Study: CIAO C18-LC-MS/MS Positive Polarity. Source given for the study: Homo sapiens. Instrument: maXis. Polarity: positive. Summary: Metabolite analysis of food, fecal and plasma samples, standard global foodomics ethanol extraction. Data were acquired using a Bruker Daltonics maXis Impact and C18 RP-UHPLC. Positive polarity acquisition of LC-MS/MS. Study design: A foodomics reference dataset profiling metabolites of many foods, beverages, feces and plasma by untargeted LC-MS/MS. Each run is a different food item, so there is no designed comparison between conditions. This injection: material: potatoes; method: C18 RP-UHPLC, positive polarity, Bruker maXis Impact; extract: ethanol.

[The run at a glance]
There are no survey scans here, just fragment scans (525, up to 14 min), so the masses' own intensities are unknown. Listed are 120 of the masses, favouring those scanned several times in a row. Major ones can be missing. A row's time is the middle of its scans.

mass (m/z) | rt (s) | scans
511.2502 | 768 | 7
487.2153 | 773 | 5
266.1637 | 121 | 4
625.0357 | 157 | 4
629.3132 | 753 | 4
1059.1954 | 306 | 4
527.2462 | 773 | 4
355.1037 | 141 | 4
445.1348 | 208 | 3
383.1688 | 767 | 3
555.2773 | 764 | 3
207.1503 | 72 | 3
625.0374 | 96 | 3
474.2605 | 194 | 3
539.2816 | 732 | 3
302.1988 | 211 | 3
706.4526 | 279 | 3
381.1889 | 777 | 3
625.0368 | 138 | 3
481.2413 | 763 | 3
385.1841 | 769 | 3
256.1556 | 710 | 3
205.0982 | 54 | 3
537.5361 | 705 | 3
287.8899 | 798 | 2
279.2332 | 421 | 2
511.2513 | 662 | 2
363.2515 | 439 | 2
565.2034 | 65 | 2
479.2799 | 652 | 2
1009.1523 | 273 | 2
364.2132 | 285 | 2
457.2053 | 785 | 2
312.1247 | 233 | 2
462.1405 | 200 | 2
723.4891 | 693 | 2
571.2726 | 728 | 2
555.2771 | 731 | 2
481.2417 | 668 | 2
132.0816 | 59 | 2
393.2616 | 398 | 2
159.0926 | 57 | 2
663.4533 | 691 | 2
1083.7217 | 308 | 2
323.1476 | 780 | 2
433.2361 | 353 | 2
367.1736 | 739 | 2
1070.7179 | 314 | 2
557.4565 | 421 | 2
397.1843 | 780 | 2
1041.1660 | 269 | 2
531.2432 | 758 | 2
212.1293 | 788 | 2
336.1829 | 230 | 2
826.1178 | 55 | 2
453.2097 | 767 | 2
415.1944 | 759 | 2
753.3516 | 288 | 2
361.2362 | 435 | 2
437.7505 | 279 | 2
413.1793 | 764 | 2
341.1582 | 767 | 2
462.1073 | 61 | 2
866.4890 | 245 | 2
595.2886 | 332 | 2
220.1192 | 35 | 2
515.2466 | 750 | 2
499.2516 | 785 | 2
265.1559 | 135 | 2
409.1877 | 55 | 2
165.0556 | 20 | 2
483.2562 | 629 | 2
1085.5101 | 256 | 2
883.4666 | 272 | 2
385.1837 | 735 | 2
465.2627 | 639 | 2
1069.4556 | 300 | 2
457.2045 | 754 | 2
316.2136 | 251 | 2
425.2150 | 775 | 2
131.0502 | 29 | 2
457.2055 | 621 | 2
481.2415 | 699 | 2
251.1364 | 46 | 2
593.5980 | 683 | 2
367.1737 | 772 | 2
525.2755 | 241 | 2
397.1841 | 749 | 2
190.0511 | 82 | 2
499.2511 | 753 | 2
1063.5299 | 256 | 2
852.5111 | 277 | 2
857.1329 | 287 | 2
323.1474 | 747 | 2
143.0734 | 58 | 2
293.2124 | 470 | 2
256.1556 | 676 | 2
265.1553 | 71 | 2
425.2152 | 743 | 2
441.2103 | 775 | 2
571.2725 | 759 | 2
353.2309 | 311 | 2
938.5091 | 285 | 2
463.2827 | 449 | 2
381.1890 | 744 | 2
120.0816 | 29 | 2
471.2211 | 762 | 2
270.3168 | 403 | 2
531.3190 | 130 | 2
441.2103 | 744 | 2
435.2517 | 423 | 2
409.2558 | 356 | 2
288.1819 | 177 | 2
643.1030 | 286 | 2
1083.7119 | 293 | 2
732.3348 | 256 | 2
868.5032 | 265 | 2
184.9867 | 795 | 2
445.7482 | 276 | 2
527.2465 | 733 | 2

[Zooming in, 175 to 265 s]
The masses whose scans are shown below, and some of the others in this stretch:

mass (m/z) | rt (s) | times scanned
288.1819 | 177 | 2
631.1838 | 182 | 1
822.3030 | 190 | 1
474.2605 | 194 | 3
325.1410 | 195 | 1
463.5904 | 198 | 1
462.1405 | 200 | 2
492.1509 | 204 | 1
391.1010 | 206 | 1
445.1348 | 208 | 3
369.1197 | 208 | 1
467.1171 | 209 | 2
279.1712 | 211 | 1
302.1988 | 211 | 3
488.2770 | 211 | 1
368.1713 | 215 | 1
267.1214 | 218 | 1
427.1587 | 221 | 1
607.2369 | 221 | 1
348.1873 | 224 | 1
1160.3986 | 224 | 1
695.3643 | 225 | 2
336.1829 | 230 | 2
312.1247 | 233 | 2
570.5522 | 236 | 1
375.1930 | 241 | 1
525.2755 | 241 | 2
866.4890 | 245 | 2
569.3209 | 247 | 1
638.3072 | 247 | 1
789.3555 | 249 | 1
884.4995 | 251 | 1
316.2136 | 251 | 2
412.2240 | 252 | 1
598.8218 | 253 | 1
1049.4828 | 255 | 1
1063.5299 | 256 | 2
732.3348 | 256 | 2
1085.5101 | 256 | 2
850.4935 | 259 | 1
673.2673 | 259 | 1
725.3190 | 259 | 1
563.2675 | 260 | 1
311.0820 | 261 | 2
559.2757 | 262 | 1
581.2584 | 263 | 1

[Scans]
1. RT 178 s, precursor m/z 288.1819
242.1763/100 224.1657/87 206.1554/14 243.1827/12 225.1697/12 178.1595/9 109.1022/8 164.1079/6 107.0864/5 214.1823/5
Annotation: Likely formula C14H25NO5 ([M+H]+, ion C14H26NO5+). (p = 0.94).
Annotated peaks:
- 107.0864 C8H11+
- 109.1022 C8H13+
- 178.1595 C12H20N+
- 206.1554 C13H20NO+
- 214.1823 C12H24NO2+ loss of C2H2O3
- 224.1657 C13H22NO2+ loss of CH2O2 + H2O
- 242.1763 C13H24NO3+ loss of CH2O2

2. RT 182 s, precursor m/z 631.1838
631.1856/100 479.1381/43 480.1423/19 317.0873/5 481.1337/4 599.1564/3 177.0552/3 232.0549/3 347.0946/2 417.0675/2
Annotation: Likely formula C25H36O17 ([M+Na]+, ion C25H36NaO17+). (p = 0.96).
Annotated peaks:
- 177.0552 C10H9O3+
- 347.0946 C21H15O5+
- 479.1381 C17H28NaO14+
- 481.1337 C20H26NaO12+
- 631.1856 C25H36NaO17+ precursor

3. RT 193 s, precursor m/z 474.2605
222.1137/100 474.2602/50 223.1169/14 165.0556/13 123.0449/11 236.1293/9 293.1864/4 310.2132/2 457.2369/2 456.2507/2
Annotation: Likely Di-dihydrocaffeoyl spermidine, O=C(CCc1ccc(O)c(O)c1)NCCCCNCCCNC(=O)CCc1ccc(O)c(O)c1 (C25H35N3O6, [M+H]+). (p = 0.81). Class: Phenols.
Candidates for C25H35N3O6 [M+H]+, with the chance of each:
- Di-dihydrocaffeoyl spermidine, O=C(CCc1ccc(O)c(O)c1)NCCCCNCCCNC(=O)CCc1ccc(O)c(O)c1 (81%)
- NCCCCN(CCCNC(=O)CCc1ccc(O)c(O)c1)C(=O)CCc1ccc(O)c(O)c1 (6%)
- NCCCNCCCCN(C(=O)CCc1ccc(O)c(O)c1)C(=O)CCc1ccc(O)c(O)c1 (3%)
- NCCCN(CCCCNC(=O)CCc1ccc(O)c(O)c1)C(=O)CCc1ccc(O)c(O)c1 (3%)
- none of these (7%)
Annotated peaks:
- 165.0556 C9H9O3+ (piece *C(=O)CCc1ccc(O)c(O)c1)
- 222.1137 C12H16NO3+ (piece *CCCNC(=O)CCc1ccc(O)c(O)c1)
- 236.1293 C13H18NO3+ (piece *CCCCNC(=O)CCc1ccc(O)c(O)c1)
- 474.2602 C25H36N3O6+ precursor

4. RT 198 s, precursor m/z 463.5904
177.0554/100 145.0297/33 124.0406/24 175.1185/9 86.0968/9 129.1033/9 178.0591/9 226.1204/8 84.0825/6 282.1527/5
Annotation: By mass alone: 129.1033 C6H13N2O+, 124.0406 C6H6NO2+, 86.0968 C5H12N+.

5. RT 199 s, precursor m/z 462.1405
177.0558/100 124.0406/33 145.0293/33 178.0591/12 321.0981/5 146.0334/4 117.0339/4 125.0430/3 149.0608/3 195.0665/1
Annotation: Likely formula C22H23NO10 ([M+H]+, ion C22H24NO10+). (p = 0.95). Class: Cinnamic acids and derivatives.
Candidates for C22H23NO10 [M+H]+, with the chance of each:
- COc1cc(C=CC(=O)OCC2OC(OC(=O)c3cccnc3)C(O)C(O)C2O)ccc1O (in silico) (10%)
- COc1cc(C=CC(=O)OCC2OC([n+]3cccc(C(=O)[O-])c3)C(O)C(O)C2O)ccc1O (in silico) (6%)
- none of these (84%)
Annotated peaks:
- 124.0406 C6H6NO2+
- 145.0293 C9H5O2+
- 177.0558 C10H9O3+
- 321.0981 C16H17O7+

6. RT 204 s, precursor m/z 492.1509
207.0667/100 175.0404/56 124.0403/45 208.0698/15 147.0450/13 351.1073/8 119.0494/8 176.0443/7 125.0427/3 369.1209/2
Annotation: Likely formula C23H25NO11 ([M+H]+, ion C23H26NO11+). (p = 0.97).
Candidates for C23H25NO11 [M+H]+, with the chance of each:
- COc1cc(C=CC(=O)OCC2OC(OC(=O)c3cccnc3)C(O)C(O)C2O)cc(OC)c1O (in silico) (21%)
- none of these (79%)
Annotated peaks:
- 119.0494 C8H7O+
- 124.0403 C6H6NO2+
- 147.0450 C9H7O2+
- 175.0404 C10H7O3+
- 207.0667 C11H11O4+

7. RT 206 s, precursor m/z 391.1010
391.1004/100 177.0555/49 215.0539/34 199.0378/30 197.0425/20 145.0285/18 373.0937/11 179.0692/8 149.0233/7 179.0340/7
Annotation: C17H20O9, [M+Na]+: 3-O-Feruloylquinic acid or an isomer (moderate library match). C1(O)C(O)CC(O)(C(=O)O)CC1OC(=O)C=Cc1ccc(O)c(OC)c1.
Annotated peaks:
- 145.0285 C9H5O2+
- 177.0555 C10H9O3+
- 197.0425 C7H10NaO5+
- 199.0378 C10H8NaO3+
- 215.0539 C7H12NaO6+
- 373.0937 C17H18NaO8+ loss of H2O
- 391.1004 C17H20NaO9+ precursor

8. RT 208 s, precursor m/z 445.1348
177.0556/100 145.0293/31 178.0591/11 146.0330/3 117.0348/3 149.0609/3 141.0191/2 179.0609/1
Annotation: Likely formula C19H24O12 ([M+H]+, ion C19H25O12+). (p = 0.99). Class: Organooxygen compounds.
Annotated peaks:
- 145.0293 C9H5O2+
- 177.0556 C10H9O3+

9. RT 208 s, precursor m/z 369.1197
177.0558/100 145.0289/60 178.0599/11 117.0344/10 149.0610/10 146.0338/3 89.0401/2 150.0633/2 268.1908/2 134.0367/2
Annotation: Comes out with scan 7, and the two masses fit one molecule, C17H20O9, as [M+Na]+ there and [M+H]+ here. [M+H]+ of C17H20O9; best candidate, uncertain: 3-O-Feruloylquinic acid, COc1cc(C=CC(=O)OC2CC(O)(C(=O)O)CC(O)C2O)ccc1O. (p = 0.68). Class: Organooxygen compounds.
Candidates for C17H20O9 [M+H]+, with the chance of each:
- 3-O-Feruloylquinic acid, COc1cc(C=CC(=O)OC2CC(O)(C(=O)O)CC(O)C2O)ccc1O (68%)
- COc1ccc(C=CC(=O)OC2CC(O)(C(=O)O)CC(O)C2O)cc1O (8%)
- 4-Feruloylquinic acid, COc1cc(C=CC(=O)OC2C(O)CC(O)(C(=O)O)CC2O)ccc1O (4%)
- none of these (20%)
Annotated peaks:
- 117.0344 C8H5O+
- 145.0289 C9H5O2+
- 149.0610 C9H9O2+
- 177.0558 C10H9O3+

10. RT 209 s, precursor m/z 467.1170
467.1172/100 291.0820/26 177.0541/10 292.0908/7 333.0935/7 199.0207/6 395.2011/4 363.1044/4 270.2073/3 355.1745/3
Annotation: Comes out with scan 8, and the two masses fit one molecule, C19H24O12, as [M+H]+ there and [M+Na]+ here. The ion is then C19H24NaO12+.

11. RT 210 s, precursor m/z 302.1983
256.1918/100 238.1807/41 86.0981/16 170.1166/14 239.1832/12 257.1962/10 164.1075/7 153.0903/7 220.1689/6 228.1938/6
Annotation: Likely formula C15H27NO5 ([M+H]+, ion C15H28NO5+). (p = 0.88). Class: Carboxylic acids and derivatives. A better scan would help confirm this.
Annotated peaks:
- 164.1075 C10H14NO+
- 238.1807 C14H24NO2+ loss of CH2O2 + H2O
- 256.1918 C14H26NO3+ loss of CH2O2

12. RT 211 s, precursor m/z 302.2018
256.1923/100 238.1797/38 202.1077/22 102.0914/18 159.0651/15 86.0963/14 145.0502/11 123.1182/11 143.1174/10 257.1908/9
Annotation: By mass alone: 123.1182 C9H15+, 86.0963 C5H12N+.

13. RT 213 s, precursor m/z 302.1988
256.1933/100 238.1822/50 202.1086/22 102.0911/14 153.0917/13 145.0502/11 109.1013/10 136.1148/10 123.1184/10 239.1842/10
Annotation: Likely formula C15H27NO5 ([M+H]+, ion C15H28NO5+). (p = 0.89). Class: Carboxylic acids and derivatives.
Annotated peaks:
- 109.1013 C8H13+
- 123.1184 C9H15+
- 145.0502 C6H9O4+
- 153.0917 C9H13O2+
- 202.1086 C9H16NO4+
- 238.1822 C14H24NO2+ loss of CH2O2 + H2O
- 256.1933 C14H26NO3+ loss of CH2O2

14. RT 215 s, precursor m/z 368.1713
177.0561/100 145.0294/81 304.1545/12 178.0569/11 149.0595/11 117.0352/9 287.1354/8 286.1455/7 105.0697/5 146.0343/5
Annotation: Tentative composition C18H26NO7+. (p = 0.79).
Annotated peaks:
- 105.0697 C8H9+
- 117.0352 C8H5O+
- 145.0294 C9H5O2+
- 177.0561 C10H9O3+
- 286.1455 C17H20NO3+

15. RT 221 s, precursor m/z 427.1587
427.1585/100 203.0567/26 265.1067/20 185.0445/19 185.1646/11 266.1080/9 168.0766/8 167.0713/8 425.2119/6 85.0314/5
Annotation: Losses from the precursor: C6H10O5 to 265.1067.

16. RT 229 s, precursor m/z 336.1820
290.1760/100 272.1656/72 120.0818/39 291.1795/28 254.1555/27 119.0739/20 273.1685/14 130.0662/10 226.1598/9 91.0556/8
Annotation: Likely formula C18H25NO5 ([M+H]+, ion C18H26NO5+). (p = 0.92). Class: Carboxylic acids and derivatives.
Annotated peaks:
- 91.0556 C7H7+
- 119.0739 C8H9N+•
- 120.0818 C8H10N+
- 130.0662 C9H8N+
- 226.1598 C16H20N+
- 254.1555 C17H20NO+
- 272.1656 C17H22NO2+ loss of CH2O2 + H2O
- 290.1760 C17H24NO3+ loss of CH2O2

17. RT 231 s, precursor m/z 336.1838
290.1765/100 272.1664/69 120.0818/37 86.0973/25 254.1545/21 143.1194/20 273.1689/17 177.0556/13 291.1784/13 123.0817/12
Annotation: Likely formula C18H25NO5 ([M+H]+, ion C18H26NO5+). (p = 0.90). Class: Carboxylic acids and derivatives.
Annotated peaks:
- 86.0973 C5H12N+
- 120.0818 C8H10N+
- 123.0817 C8H11O+
- 177.0556 C10H9O3+
- 254.1545 C17H20NO+
- 272.1664 C17H22NO2+ loss of CH2O2 + H2O
- 290.1765 C17H24NO3+ loss of CH2O2

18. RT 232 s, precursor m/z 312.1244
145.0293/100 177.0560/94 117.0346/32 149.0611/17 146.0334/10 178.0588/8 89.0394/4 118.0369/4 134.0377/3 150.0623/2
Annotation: Ion formula C18H18NO4+; adduct and structure open. (p = 1.00).
Annotated peaks:
- 117.0346 C8H5O+
- 145.0293 C9H5O2+
- 149.0611 C9H9O2+
- 177.0560 C10H9O3+

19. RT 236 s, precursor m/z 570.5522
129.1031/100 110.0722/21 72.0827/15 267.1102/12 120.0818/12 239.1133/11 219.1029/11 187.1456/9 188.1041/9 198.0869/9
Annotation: By mass alone: 120.0818 C8H10N+.

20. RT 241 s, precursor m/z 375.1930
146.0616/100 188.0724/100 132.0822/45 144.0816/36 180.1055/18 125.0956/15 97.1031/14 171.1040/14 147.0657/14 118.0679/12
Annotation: Likely formula C20H26N2O5 ([M+H]+, ion C20H27N2O5+). (p = 0.98).
Candidates for C20H26N2O5 [M+H]+, with the chance of each:
- O=C(O)CCCCCCCC(=O)NC(Cc1c[nH]c2ccccc12)C(=O)O (in silico) (17%)
- none of these (83%)
Annotated peaks:
- 132.0822 C9H10N+
- 144.0816 C10H10N+
- 146.0616 C9H8NO+
- 188.0724 C11H10NO2+

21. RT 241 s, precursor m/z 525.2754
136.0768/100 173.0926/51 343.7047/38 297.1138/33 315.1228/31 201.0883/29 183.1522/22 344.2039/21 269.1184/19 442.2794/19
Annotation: By mass alone: 173.0926 C7H13N2O3+, 136.0768 C8H10NO+. Often a marker: 136.0768 (tyrosine immonium); isomers are possible.

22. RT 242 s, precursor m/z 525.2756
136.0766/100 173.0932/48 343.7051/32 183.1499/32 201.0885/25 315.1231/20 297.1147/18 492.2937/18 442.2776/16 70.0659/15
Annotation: By mass alone: 173.0932 C7H13N2O3+, 70.0659 C4H8N+. Often a marker: 70.0659 (proline immonium); isomers are possible.

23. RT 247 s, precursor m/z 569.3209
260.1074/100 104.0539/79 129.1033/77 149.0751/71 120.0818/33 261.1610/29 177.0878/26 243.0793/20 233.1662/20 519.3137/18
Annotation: By mass alone: 129.1033 C6H13N2O+, 120.0818 C8H10N+. Often a marker: 120.0818 (phenylalanine immonium); isomers are possible.

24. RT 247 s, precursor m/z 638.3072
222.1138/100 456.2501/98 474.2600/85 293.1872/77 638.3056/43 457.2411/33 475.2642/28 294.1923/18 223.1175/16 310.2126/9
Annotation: [M+H]+ of C34H43N3O9; best candidate, uncertain: O=C(CCc1ccc(O)c(O)c1)NCCCCN(CCCNC(=O)CCc1ccc(O)c(O)c1)C(=O)CCc1ccc(O)c(O)c1. (p = 0.57). Class: Phenols.
Candidates for C34H43N3O9 [M+H]+, with the chance of each:
- O=C(CCc1ccc(O)c(O)c1)NCCCCN(CCCNC(=O)CCc1ccc(O)c(O)c1)C(=O)CCc1ccc(O)c(O)c1 (57%)
- none of these (43%)
Annotated peaks:
- 222.1138 C12H16NO3+
- 293.1872 C16H25N2O3+
- 456.2501 C22H36N2O8+•
- 457.2411 C30H33O4+
- 638.3056 C34H44N3O9+ precursor

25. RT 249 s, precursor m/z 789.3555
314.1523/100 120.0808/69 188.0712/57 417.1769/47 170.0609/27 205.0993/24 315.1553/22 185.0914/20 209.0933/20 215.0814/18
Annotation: By mass alone: 120.0808 C8H10N+. Often a marker: 120.0808 (phenylalanine immonium); isomers are possible.

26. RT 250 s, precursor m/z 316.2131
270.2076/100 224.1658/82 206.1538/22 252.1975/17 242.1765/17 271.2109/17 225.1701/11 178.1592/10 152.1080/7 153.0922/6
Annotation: Likely formula C16H29NO5 ([M+H]+, ion C16H30NO5+). (p = 0.82).
Annotated peaks:
- 152.1080 C9H14NO+
- 153.0922 C9H13O2+
- 224.1658 C13H22NO2+ loss of C3H8O3
- 242.1765 C13H24NO3+ loss of C3H6O2
- 252.1975 C15H26NO2+ loss of CH2O2 + H2O
- 270.2076 C15H28NO3+ loss of CH2O2

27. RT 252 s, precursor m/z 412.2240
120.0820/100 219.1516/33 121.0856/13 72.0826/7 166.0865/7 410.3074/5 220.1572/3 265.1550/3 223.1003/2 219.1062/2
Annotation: Likely formula C23H29N3O4 ([M+H]+, ion C23H30N3O4+). (p = 0.98).
Candidates for C23H29N3O4 [M+H]+, with the chance of each:
- Val-Phe-Phe, CC(C)C(N)C(=O)NC(Cc1ccccc1)C(=O)NC(Cc1ccccc1)C(=O)O (22%)
- Phe-Val-Phe, CC(C)C(NC(=O)C(N)Cc1ccccc1)C(=O)NC(Cc1ccccc1)C(=O)O (7%)
- none of these (71%)
Annotated peaks:
- 120.0820 C8H10N+
- 219.1516 C13H19N2O+

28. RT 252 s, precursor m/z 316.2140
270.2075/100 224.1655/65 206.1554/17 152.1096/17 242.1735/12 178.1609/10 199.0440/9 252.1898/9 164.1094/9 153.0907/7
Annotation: Candidate ion formulas, none certain: C16H30NO5+, score 0.89. If right, neutral C16H29NO5, [M+H]+. If C16H30NO5+: peaks explained: 270.2075 C15H28NO3+, 224.1655 C13H22NO2+, 206.1554 C13H20NO+, 178.1609 C12H20N+.

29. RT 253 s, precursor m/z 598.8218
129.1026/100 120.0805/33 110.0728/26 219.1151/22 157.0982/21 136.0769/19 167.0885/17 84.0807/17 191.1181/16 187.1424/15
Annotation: By mass alone: 136.0769 C8H10NO+, 84.0807 C5H10N+. Often a marker: 136.0769 (tyrosine immonium), 84.0807 (lysine or pipecolate immonium); isomers are possible.

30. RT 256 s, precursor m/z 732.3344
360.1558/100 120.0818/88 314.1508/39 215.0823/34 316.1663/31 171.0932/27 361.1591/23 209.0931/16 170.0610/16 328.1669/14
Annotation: Ion C38H44F2N7O6+; neutral C38H43F2N7O6, RDBE 20; structure open.
Annotated peaks:
- 120.0818 C8H10N+
- 209.0931 C10H13N2O3+
- 215.0823 C12H11N2O2+

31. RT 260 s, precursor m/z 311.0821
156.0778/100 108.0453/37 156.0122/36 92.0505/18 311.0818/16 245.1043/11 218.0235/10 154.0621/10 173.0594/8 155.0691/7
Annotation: Ion formula C12H15N4O4S+; adduct and structure open. (p = 1.00). Class: Benzene and substituted derivatives.
Annotated peaks:
- 92.0505 C6H6N+
- 108.0453 C6H6NO+
- 154.0621 C6H8N3O2+
- 156.0122 C6H6NO2S+
- 156.0778 C6H10N3O2+
- 218.0235 C6H8N3O4S+ loss of C6H7N
- 245.1043 C12H13N4O2+ loss of H2O2S
- 311.0818 C12H15N4O4S+ precursor

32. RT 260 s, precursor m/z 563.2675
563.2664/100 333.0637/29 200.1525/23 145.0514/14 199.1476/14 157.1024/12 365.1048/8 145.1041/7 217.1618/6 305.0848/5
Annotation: By mass alone: 157.1024 C12H13+.

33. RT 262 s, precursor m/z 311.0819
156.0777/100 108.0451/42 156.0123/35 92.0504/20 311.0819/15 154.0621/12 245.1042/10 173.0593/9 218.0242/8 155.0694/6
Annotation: Ion formula C12H15N4O4S+; adduct and structure open. (p = 1.00). Class: Benzene and substituted derivatives.
Annotated peaks:
- 92.0504 C6H6N+
- 108.0451 C6H6NO+
- 154.0621 C6H8N3O2+
- 156.0123 C6H6NO2S+
- 156.0777 C6H10N3O2+
- 218.0242 C6H8N3O4S+ loss of C6H7N
- 245.1042 C12H13N4O2+ loss of H2O2S
- 311.0819 C12H15N4O4S+ precursor

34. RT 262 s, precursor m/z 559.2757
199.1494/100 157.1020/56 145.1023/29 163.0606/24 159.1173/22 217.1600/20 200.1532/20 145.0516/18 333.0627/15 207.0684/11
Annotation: Tentative composition C27H43O12+. (p = 0.75).
Annotated peaks:
- 145.0516 C6H9O4+
- 145.1023 C11H13+
- 157.1020 C12H13+
- 159.1173 C12H15+
- 163.0606 C6H11O5+
- 199.1494 C15H19+
- 217.1600 C15H21O+

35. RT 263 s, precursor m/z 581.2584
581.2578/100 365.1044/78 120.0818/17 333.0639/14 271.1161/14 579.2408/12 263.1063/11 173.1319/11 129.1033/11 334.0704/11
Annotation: By mass alone: 129.1033 C6H13N2O+, 120.0818 C8H10N+. Often a marker: 120.0818 (phenylalanine immonium); isomers are possible.

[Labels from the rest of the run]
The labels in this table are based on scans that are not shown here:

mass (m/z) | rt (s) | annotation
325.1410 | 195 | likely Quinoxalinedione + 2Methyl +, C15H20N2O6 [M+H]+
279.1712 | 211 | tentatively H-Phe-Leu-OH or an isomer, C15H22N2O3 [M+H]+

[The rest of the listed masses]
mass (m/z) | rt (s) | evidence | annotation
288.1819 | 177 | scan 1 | probably C14H25NO5 [M+H]+
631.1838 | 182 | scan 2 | probably C25H36O17 [M+Na]+
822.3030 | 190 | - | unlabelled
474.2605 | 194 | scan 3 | likely Di-dihydrocaffeoyl spermidine, C25H35N3O6 [M+H]+
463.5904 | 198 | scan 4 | unlabelled
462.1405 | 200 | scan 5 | probably C22H23NO10 [M+H]+
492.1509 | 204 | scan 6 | probably C23H25NO11 [M+H]+
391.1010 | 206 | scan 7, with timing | probably [M+Na]+ of the molecule that gives 369.1197 (tentatively 3-O-Feruloylquinic acid)
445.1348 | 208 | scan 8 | probably C19H24O12 [M+H]+
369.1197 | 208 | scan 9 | tentatively 3-O-Feruloylquinic acid, C17H20O9 [M+H]+
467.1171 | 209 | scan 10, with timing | probably [M+Na]+ of the molecule that gives 445.1348 (C19H24O12)
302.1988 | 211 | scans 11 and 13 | probably C15H27NO5 [M+H]+
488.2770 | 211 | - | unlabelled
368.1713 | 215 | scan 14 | tentatively C18H26NO7+
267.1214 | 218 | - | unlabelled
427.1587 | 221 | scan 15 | unlabelled
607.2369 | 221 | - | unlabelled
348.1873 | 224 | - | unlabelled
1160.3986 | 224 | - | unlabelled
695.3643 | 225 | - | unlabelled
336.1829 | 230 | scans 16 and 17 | probably C18H25NO5 [M+H]+
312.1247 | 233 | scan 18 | C18H18NO4+
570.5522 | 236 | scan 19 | unlabelled
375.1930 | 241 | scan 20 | probably C20H26N2O5 [M+H]+
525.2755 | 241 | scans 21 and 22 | unlabelled
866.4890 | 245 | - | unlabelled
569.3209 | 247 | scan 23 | unlabelled
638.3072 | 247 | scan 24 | tentatively O=C(CCc1ccc(O)c(O)c1)NCCCCN(CCCNC(=O)CCc1ccc(O)c(O)c1)C(=O)CCc1ccc(O)c(O)c1, C34H43N3O9 [M+H]+
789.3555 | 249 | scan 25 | unlabelled
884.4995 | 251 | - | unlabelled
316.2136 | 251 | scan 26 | probably C16H29NO5 [M+H]+
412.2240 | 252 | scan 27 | probably C23H29N3O4 [M+H]+
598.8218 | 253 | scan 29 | unlabelled
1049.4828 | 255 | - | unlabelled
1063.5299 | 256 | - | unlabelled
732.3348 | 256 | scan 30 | C38H44F2N7O6+
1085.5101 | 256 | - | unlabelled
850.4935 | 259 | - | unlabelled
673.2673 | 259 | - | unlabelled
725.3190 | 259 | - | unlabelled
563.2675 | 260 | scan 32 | unlabelled
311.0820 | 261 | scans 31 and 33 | C12H15N4O4S+
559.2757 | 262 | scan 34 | tentatively C27H43O12+
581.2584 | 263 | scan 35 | unlabelled

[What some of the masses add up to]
- At 208 s, 2 masses probably come from one molecule, C19H24O12: 445.1348 [M+H]+ and 467.1171 [M+Na]+.
- At 208 s, 2 masses probably come from one molecule, tentatively 3-O-Feruloylquinic acid (C17H20O9): 369.1197 [M+H]+ and 391.1010 [M+Na]+.